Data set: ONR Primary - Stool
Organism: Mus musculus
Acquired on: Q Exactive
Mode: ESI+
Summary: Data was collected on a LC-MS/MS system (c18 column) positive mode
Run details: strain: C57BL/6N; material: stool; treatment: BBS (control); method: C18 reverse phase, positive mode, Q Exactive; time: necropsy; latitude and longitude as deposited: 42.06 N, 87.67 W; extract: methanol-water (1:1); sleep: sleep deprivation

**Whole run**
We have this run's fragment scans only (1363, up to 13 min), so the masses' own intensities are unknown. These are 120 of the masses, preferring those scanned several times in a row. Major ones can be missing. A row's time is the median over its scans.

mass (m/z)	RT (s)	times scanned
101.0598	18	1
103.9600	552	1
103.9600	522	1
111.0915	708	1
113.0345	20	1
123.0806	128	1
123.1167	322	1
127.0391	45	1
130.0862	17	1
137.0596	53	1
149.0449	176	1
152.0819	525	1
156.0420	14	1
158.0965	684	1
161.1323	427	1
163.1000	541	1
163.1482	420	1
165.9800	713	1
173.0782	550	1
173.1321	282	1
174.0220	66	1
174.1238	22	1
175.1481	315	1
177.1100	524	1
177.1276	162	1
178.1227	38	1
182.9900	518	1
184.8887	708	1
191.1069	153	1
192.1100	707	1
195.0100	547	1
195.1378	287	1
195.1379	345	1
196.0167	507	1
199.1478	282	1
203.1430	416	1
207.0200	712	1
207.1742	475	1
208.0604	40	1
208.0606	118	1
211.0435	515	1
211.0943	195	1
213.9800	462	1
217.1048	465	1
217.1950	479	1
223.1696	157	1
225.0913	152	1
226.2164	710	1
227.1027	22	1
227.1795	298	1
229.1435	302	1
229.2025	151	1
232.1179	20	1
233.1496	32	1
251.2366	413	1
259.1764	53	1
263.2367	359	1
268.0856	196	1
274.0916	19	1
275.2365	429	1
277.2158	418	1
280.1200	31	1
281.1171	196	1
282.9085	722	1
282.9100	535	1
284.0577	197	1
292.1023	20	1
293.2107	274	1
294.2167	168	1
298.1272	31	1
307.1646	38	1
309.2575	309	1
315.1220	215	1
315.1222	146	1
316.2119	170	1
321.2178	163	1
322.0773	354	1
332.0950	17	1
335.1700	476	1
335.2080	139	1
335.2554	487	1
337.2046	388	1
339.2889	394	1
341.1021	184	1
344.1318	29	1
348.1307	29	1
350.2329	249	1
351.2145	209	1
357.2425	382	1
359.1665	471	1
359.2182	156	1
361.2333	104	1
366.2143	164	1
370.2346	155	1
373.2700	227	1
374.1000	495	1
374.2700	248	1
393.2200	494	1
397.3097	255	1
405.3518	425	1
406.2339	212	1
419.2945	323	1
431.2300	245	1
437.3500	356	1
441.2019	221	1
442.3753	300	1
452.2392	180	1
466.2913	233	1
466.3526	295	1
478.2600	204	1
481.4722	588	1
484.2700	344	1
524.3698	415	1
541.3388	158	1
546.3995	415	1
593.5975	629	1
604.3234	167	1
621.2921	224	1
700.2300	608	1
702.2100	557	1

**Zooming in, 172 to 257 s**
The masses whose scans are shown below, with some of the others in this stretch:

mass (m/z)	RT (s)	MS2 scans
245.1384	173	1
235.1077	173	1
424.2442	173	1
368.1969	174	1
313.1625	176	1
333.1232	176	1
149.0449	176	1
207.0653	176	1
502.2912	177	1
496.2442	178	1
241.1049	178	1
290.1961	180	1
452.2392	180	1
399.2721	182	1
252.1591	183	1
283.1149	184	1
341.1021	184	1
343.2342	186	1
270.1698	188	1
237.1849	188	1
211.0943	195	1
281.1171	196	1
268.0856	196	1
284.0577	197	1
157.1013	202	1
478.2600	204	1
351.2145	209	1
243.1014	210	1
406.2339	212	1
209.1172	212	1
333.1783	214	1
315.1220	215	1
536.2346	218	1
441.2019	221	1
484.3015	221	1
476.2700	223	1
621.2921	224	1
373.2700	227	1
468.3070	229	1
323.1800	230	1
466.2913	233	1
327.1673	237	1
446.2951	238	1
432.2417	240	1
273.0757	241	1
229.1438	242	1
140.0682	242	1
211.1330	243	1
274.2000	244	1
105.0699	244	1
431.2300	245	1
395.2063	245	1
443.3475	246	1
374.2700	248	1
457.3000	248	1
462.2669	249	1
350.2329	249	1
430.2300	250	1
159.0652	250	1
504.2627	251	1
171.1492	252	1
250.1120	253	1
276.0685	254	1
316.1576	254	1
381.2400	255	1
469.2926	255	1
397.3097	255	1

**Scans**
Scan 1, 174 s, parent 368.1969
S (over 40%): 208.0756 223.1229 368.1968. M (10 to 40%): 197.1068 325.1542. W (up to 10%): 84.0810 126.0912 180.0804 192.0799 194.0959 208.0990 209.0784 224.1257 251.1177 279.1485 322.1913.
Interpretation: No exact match. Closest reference: Ergonovine, CC(CO)NC(=O)C1C=C2c3cccc4[nH]cc(c34)CC2N(C)C1 ([M+H]+ 326.1863), shifted by +42.0106 (+C2H2O). Likely C21H25N3O3, observed as [M+H]+. The formula is firmer than the structure.
Fragment ions:
  180.0804 C13H10N+
  192.0799 C14H10N+
  194.0959 C14H12N+
  197.1068 C13H13N2+
  208.0756 C14H10NO+
  208.0990 C14H12N2+•
  223.1229 C15H15N2+
  251.1177 C16H15N2O+
  325.1542 C19H21N2O3+ (C2H5N lost)
  368.1968 C21H26N3O3+ (precursor)

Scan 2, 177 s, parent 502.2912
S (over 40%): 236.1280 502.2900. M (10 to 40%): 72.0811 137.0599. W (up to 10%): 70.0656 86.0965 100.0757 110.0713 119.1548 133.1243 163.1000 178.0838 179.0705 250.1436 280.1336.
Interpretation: Likely formula C27H39N3O6 ([M+H]+, ion C27H40N3O6+). Confidence 0.97. Likely class: Phenols.
Possible structures for C27H39N3O6 [M+H]+ (probability):
  COc1cc(CCC(=O)NCCCCNCCCNC(=O)CCc2ccc(O)c(OC)c2)ccc1O (in silico), p=0.16
  COc1ccc(CCC(=O)NCCCCNCCCNC(=O)CCc2ccc(OC)c(O)c2)cc1O (in silico), p=0.03
  none of these, p=0.81
Fragment ions:
  70.0656 C4H8N+
  72.0811 C4H10N+
  137.0599 C8H9O2+
  179.0705 C10H11O3+
  236.1280 C13H18NO3+
  250.1436 C14H20NO3+
  280.1336 C18H18NO2+
  502.2900 C27H40N3O6+ (precursor)

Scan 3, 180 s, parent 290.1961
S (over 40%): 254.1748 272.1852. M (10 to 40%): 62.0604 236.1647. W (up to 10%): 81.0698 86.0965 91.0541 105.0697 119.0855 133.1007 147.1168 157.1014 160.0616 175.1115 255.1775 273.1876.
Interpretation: Likely formula C14H27NO5 ([M+H]+, ion C14H28NO5+). Confidence 0.96.
Fragment ions:
  62.0604 C2H8NO+
  119.0855 C9H11+
  147.1168 C11H15+
  175.1115 C12H15O+
  236.1647 C14H22NO2+ (3 H2O lost)
  254.1748 C14H24NO3+ (2 H2O lost)
  272.1852 C14H26NO4+ (H2O lost)

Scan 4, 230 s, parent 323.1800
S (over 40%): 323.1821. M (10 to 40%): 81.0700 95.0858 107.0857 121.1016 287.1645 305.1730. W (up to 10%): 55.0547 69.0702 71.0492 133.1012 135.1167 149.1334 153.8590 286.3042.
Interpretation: By mass alone: 135.1167 C10H15+, 133.1012 C10H13+, 121.1016 C9H13+, 107.0857 C8H11+, 95.0858 C7H11+, 81.0700 C6H9+, 71.0492 C4H7O+, 69.0702 C5H9+, 55.0547 C4H7+.

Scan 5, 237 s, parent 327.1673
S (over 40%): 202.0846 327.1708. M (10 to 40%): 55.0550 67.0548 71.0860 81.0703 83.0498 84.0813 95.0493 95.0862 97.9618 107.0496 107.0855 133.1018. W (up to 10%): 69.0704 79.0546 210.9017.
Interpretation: Ion formula probably C17H24N2NaO3+. This scan alone may not settle the call. Confidence 0.83.
Fragment ions:
  55.0550 C4H7+
  67.0548 C5H7+
  69.0704 C5H9+
  71.0860 C5H11+
  79.0546 C6H7+
  81.0703 C6H9+
  83.0498 C5H7O+
  84.0813 C5H10N+
  95.0493 C6H7O+
  95.0862 C7H11+
  107.0496 C7H7O+
  107.0855 C8H11+
  133.1018 C10H13+
  202.0846 C10H13NNaO2+
  327.1708 C17H24N2NaO3+ (precursor)

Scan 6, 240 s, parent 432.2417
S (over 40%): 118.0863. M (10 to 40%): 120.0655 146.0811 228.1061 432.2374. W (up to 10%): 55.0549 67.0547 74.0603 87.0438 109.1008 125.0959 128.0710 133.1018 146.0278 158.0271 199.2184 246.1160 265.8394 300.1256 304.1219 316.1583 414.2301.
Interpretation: Ranked ion formulas (unconfirmed): C21H38NO6S+, score 0.87. If right, neutral C21H37NO6S, [M+H]+. Assuming C21H38NO6S+: fragments: 414.2301 C21H36NO5S+, 300.1256 C14H22NO4S+, 246.1160 C11H20NO3S+, 228.1061 C11H18NO2S+, 158.0271 C6H8NO2S+, 146.0811 C6H12NO3+, 125.0959 C8H13O+, 120.0655 C4H10NO3+, 118.0863 C5H12NO2+.

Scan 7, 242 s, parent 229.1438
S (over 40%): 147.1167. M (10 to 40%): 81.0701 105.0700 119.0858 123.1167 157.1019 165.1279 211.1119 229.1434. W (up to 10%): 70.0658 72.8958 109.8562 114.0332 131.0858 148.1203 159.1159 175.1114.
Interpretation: Tentatively the lipid FA 12:2;O2 (C12H20O4, [M+H]+). Confidence 0.60.
Fragment ions:
  81.0701 C6H9+
  105.0700 C8H9+
  119.0858 C9H11+
  123.1167 C9H15+
  131.0858 C10H11+
  147.1167 C11H15+
  157.1019 C12H13+
  165.1279 C11H17O+ (CH2O2 + H2O lost)
  175.1114 C12H15O+ (3 H2O lost)
  229.1434 C12H21O4+ (precursor)

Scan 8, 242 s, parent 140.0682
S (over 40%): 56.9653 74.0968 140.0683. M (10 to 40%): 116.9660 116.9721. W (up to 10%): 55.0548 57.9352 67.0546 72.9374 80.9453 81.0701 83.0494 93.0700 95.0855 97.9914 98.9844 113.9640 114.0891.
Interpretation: Not annotated.

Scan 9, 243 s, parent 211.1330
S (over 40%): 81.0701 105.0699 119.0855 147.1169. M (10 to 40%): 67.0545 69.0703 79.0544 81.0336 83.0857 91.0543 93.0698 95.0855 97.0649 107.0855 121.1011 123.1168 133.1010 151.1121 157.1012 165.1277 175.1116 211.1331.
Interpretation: Tentatively the lipid FA 12:2;O2 (C12H20O4, [M+H-H2O]+). Confidence 0.50.
Fragment ions:
  67.0545 C5H7+
  69.0703 C5H9+
  79.0544 C6H7+
  81.0336 C5H5O+
  81.0701 C6H9+
  83.0857 C6H11+
  91.0543 C7H7+
  93.0698 C7H9+
  95.0855 C7H11+
  97.0649 C6H9O+
  105.0699 C8H9+
  107.0855 C8H11+
  119.0855 C9H11+ (C3H8O3 lost)
  121.1011 C9H13+ (C3H6O3 lost)
  123.1168 C9H15+ (C3H4O3 lost)
  133.1010 C10H13+ (C2H6O3 lost)
  147.1169 C11H15+ (CH2O2 + H2O lost)
  151.1121 C10H15O+ (C2H4O2 lost)
  157.1012 C12H13+ (3 H2O lost)
  165.1277 C11H17O+ (CH2O2 lost)
  175.1116 C12H15O+ (2 H2O lost)
  211.1331 C12H19O3+ (precursor)

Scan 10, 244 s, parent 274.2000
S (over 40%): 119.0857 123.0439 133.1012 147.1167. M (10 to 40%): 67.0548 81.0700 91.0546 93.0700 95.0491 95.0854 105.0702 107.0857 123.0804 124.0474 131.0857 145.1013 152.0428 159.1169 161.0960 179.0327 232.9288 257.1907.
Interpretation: Ion formula probably C14H28NO4+. Confidence 0.78.
Fragment ions:
  67.0548 C5H7+
  81.0700 C6H9+
  91.0546 C7H7+
  93.0700 C7H9+
  95.0491 C6H7O+
  95.0854 C7H11+
  105.0702 C8H9+
  107.0857 C8H11+
  119.0857 C9H11+
  123.0439 C7H7O2+
  123.0804 C8H11O+
  131.0857 C10H11+
  133.1012 C10H13+
  145.1013 C11H13+
  147.1167 C11H15+
  159.1169 C12H15+
  161.0960 C11H13O+

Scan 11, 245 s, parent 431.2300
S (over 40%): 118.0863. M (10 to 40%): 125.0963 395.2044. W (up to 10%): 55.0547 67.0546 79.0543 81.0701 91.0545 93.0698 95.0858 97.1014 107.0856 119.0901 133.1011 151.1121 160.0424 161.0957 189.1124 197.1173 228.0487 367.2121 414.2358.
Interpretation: By mass alone: 133.1011 C10H13+, 125.0963 C8H13O+, 118.0863 C5H12NO2+, 97.1014 C7H13+.

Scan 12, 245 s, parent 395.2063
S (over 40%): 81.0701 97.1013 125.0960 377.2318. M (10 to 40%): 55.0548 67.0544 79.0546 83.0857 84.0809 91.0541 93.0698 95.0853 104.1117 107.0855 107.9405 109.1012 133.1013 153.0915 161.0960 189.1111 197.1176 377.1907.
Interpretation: By mass alone: 153.0915 C9H13O2+, 133.1013 C10H13+, 125.0960 C8H13O+, 109.1012 C8H13+, 107.0855 C8H11+, 97.1013 C7H13+, 95.0853 C7H11+, 93.0698 C7H9+, 91.0541 C7H7+, 84.0809 C5H10N+, 83.0857 C6H11+, 81.0701 C6H9+, 79.0546 C6H7+, 67.0544 C5H7+, 55.0548 C4H7+.

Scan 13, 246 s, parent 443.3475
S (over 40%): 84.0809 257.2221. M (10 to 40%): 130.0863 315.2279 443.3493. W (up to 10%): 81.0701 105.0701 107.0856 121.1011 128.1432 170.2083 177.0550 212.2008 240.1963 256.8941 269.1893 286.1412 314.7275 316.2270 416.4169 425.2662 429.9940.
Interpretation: Likely formula C24H46N2O5 ([M+H]+, ion C24H47N2O5+). This scan alone may not settle the call. Confidence 0.72.
Fragment ions:
  84.0809 C5H10N+
  130.0863 C6H12NO2+
  177.0550 C10H9O3+
  212.2008 C13H26NO+
  257.2221 C14H29N2O2+
  315.2279 C16H31N2O4+
  443.3493 C24H47N2O5+ (precursor)

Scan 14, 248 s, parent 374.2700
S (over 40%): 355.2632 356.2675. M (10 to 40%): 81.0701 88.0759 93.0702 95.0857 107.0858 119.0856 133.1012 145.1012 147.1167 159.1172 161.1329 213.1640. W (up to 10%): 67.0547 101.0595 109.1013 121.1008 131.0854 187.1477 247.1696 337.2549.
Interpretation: By mass alone: 161.1329 C12H17+, 159.1172 C12H15+, 147.1167 C11H15+, 145.1012 C11H13+, 133.1012 C10H13+, 131.0854 C10H11+, 121.1008 C9H13+, 119.0856 C9H11+, 109.1013 C8H13+, 107.0858 C8H11+, 101.0595 C5H9O2+, 95.0857 C7H11+, 93.0702 C7H9+, 88.0759 C4H10NO+, 81.0701 C6H9+, 67.0547 C5H7+.

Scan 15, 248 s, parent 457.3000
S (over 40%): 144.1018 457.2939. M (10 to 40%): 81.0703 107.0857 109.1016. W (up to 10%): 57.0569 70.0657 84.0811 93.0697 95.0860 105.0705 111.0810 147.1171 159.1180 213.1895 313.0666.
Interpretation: By mass alone: 147.1171 C11H15+, 144.1018 C7H14NO2+, 111.0810 C7H11O+, 109.1016 C8H13+, 107.0857 C8H11+, 105.0705 C8H9+, 95.0860 C7H11+, 93.0697 C7H9+, 84.0811 C5H10N+, 81.0703 C6H9+, 70.0657 C4H8N+.

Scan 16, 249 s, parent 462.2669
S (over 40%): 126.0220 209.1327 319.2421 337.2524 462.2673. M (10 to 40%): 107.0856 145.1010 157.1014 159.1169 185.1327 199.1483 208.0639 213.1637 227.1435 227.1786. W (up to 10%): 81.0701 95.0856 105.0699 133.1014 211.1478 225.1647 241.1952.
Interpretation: Ion formula probably C26H40NO4S+. Confidence 0.64.
Fragment ions:
  81.0701 C6H9+
  95.0856 C7H11+
  105.0699 C8H9+
  107.0856 C8H11+
  126.0220 C2H8NO3S+
  133.1014 C10H13+
  145.1010 C11H13+
  157.1014 C12H13+
  159.1169 C12H15+
  185.1327 C14H17+
  199.1483 C15H19+
  208.0639 C7H14NO4S+
  209.1327 C16H17+
  211.1478 C16H19+
  213.1637 C16H21+
  225.1647 C17H21+
  227.1435 C16H19O+
  227.1786 C17H23+
  241.1952 C18H25+
  319.2421 C24H31+
  337.2524 C24H33O+
  462.2673 C26H40NO4S+ (precursor)

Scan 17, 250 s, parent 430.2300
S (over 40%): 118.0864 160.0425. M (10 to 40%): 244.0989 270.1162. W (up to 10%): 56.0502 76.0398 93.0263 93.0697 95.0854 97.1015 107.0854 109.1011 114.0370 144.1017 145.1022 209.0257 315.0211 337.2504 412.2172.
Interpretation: By mass alone: 118.0864 C5H12NO2+, 109.1011 C8H13+, 107.0854 C8H11+, 97.1015 C7H13+, 95.0854 C7H11+, 93.0697 C7H9+, 76.0398 C2H6NO2+.

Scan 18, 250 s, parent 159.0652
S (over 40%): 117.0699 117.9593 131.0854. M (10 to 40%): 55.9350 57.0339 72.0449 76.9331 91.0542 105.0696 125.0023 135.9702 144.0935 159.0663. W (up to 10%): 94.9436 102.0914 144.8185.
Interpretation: Ion formula probably C7H11O4+. This scan alone may not settle the call.

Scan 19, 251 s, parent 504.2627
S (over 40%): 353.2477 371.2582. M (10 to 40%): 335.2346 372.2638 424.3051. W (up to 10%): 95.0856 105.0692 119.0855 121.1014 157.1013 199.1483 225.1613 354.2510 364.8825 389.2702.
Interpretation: Likely formula C24H38O8S ([M+NH4]+, ion C24H42NO8S+).

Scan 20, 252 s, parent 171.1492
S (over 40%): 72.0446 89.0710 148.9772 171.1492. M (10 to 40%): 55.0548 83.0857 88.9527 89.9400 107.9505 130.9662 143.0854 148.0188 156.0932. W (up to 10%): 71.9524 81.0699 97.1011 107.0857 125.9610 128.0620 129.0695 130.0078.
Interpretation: Tentatively 3-Cyclohexyl-1,1-dimethylurea, CN(C)C(=O)NC1CCCCC1 (C9H18N2O, [M+H]+).

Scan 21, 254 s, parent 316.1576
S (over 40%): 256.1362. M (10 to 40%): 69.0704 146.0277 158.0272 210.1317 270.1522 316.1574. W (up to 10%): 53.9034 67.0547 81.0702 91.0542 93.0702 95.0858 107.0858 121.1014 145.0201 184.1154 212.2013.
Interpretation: Ion formula probably C15H26NO4S+. This scan alone may not settle the call. Confidence 0.75.
Fragment ions:
  69.0704 C5H9+
  81.0702 C6H9+
  93.0702 C7H9+
  95.0858 C7H11+
  107.0858 C8H11+
  146.0277 C5H8NO2S+
  158.0272 C6H8NO2S+
  184.1154 C10H18NS+
  210.1317 C12H20NS+
  212.2013 C13H26NO+
  256.1362 C13H22NO2S+ (C2H4O2 lost)
  270.1522 C14H24NO2S+ (CH2O2 lost)
  316.1574 C15H26NO4S+ (precursor)

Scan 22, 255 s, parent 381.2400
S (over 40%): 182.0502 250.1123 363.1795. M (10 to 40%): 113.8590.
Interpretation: Composition C23H34NaO3+; not identified further. This ion alone may not settle the call.

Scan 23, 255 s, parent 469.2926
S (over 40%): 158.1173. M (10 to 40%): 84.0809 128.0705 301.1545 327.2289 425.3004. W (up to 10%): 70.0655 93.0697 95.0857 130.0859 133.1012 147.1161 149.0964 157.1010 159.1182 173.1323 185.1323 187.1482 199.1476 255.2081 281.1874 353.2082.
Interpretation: By mass alone: 173.1323 C13H17+, 157.1010 C12H13+, 149.0964 C10H13O+, 147.1161 C11H15+, 133.1012 C10H13+, 128.0705 C6H10NO2+, 95.0857 C7H11+, 93.0697 C7H9+, 84.0809 C5H10N+, 70.0655 C4H8N+.

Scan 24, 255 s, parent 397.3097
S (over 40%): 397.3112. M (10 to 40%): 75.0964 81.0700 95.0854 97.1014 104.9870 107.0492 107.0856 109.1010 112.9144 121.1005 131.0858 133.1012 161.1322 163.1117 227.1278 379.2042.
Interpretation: Ion formula probably C27H41O2+. Confidence 0.75.
Fragment ions:
  81.0700 C6H9+
  95.0854 C7H11+
  97.1014 C7H13+
  107.0492 C7H7O+
  107.0856 C8H11+
  109.1010 C8H13+
  121.1005 C9H13+
  131.0858 C10H11+
  133.1012 C10H13+
  161.1322 C12H17+
  163.1117 C11H15O+
  397.3112 C27H41O2+ (precursor)

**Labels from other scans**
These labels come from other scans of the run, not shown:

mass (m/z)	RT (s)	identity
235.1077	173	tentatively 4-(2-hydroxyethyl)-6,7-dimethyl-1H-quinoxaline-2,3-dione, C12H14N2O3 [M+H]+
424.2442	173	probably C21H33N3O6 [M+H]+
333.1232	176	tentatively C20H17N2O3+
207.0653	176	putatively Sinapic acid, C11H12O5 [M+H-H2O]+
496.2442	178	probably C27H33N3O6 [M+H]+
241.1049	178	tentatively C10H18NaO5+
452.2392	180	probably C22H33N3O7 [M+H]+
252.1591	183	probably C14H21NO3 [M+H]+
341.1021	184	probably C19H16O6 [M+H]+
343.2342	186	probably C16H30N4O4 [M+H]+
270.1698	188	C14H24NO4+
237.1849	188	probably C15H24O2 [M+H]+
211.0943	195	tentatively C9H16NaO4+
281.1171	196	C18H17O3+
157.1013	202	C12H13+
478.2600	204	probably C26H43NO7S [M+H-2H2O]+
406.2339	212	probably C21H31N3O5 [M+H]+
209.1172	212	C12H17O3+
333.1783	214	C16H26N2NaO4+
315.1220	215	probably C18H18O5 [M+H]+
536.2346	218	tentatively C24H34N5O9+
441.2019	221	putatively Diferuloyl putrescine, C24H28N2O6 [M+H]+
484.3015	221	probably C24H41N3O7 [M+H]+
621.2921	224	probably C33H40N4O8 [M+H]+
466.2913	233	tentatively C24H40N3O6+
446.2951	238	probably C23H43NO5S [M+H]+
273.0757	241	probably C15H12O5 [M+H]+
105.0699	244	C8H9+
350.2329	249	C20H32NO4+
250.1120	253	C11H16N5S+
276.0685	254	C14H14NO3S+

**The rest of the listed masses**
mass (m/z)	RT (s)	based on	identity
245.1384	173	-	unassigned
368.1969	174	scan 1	probably C21H25N3O3 [M+H]+
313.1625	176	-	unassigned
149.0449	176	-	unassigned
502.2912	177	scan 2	probably C27H39N3O6 [M+H]+
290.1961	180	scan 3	probably C14H27NO5 [M+H]+
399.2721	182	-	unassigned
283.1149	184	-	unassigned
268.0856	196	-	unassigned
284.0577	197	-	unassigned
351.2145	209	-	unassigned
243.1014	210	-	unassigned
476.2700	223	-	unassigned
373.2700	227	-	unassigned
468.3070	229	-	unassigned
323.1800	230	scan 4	unassigned
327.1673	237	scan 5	tentatively C17H24N2NaO3+
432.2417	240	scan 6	unassigned
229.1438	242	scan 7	tentatively FA 12:2;O2, C12H20O4 [M+H]+
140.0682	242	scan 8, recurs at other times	unassigned (perhaps background, or a peak's tail)
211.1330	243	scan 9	tentatively FA 12:2;O2, C12H20O4 [M+H-H2O]+
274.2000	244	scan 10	tentatively C14H28NO4+
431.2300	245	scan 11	unassigned
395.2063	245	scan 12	unassigned
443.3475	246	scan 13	probably C24H46N2O5 [M+H]+
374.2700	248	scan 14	unassigned
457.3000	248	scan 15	unassigned
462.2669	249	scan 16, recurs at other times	tentatively C26H40NO4S+ (perhaps background, or a peak's tail)
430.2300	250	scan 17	unassigned
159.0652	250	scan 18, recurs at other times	tentatively C7H11O4+ (perhaps background, or a peak's tail)
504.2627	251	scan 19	probably C24H38O8S [M+NH4]+
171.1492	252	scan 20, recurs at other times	tentatively 3-Cyclohexyl-1,1-dimethylurea, C9H18N2O [M+H]+ (perhaps background, or a peak's tail)
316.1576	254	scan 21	tentatively C15H26NO4S+
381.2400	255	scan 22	probably C23H34NaO3+
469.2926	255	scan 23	unassigned
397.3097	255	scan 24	tentatively C27H41O2+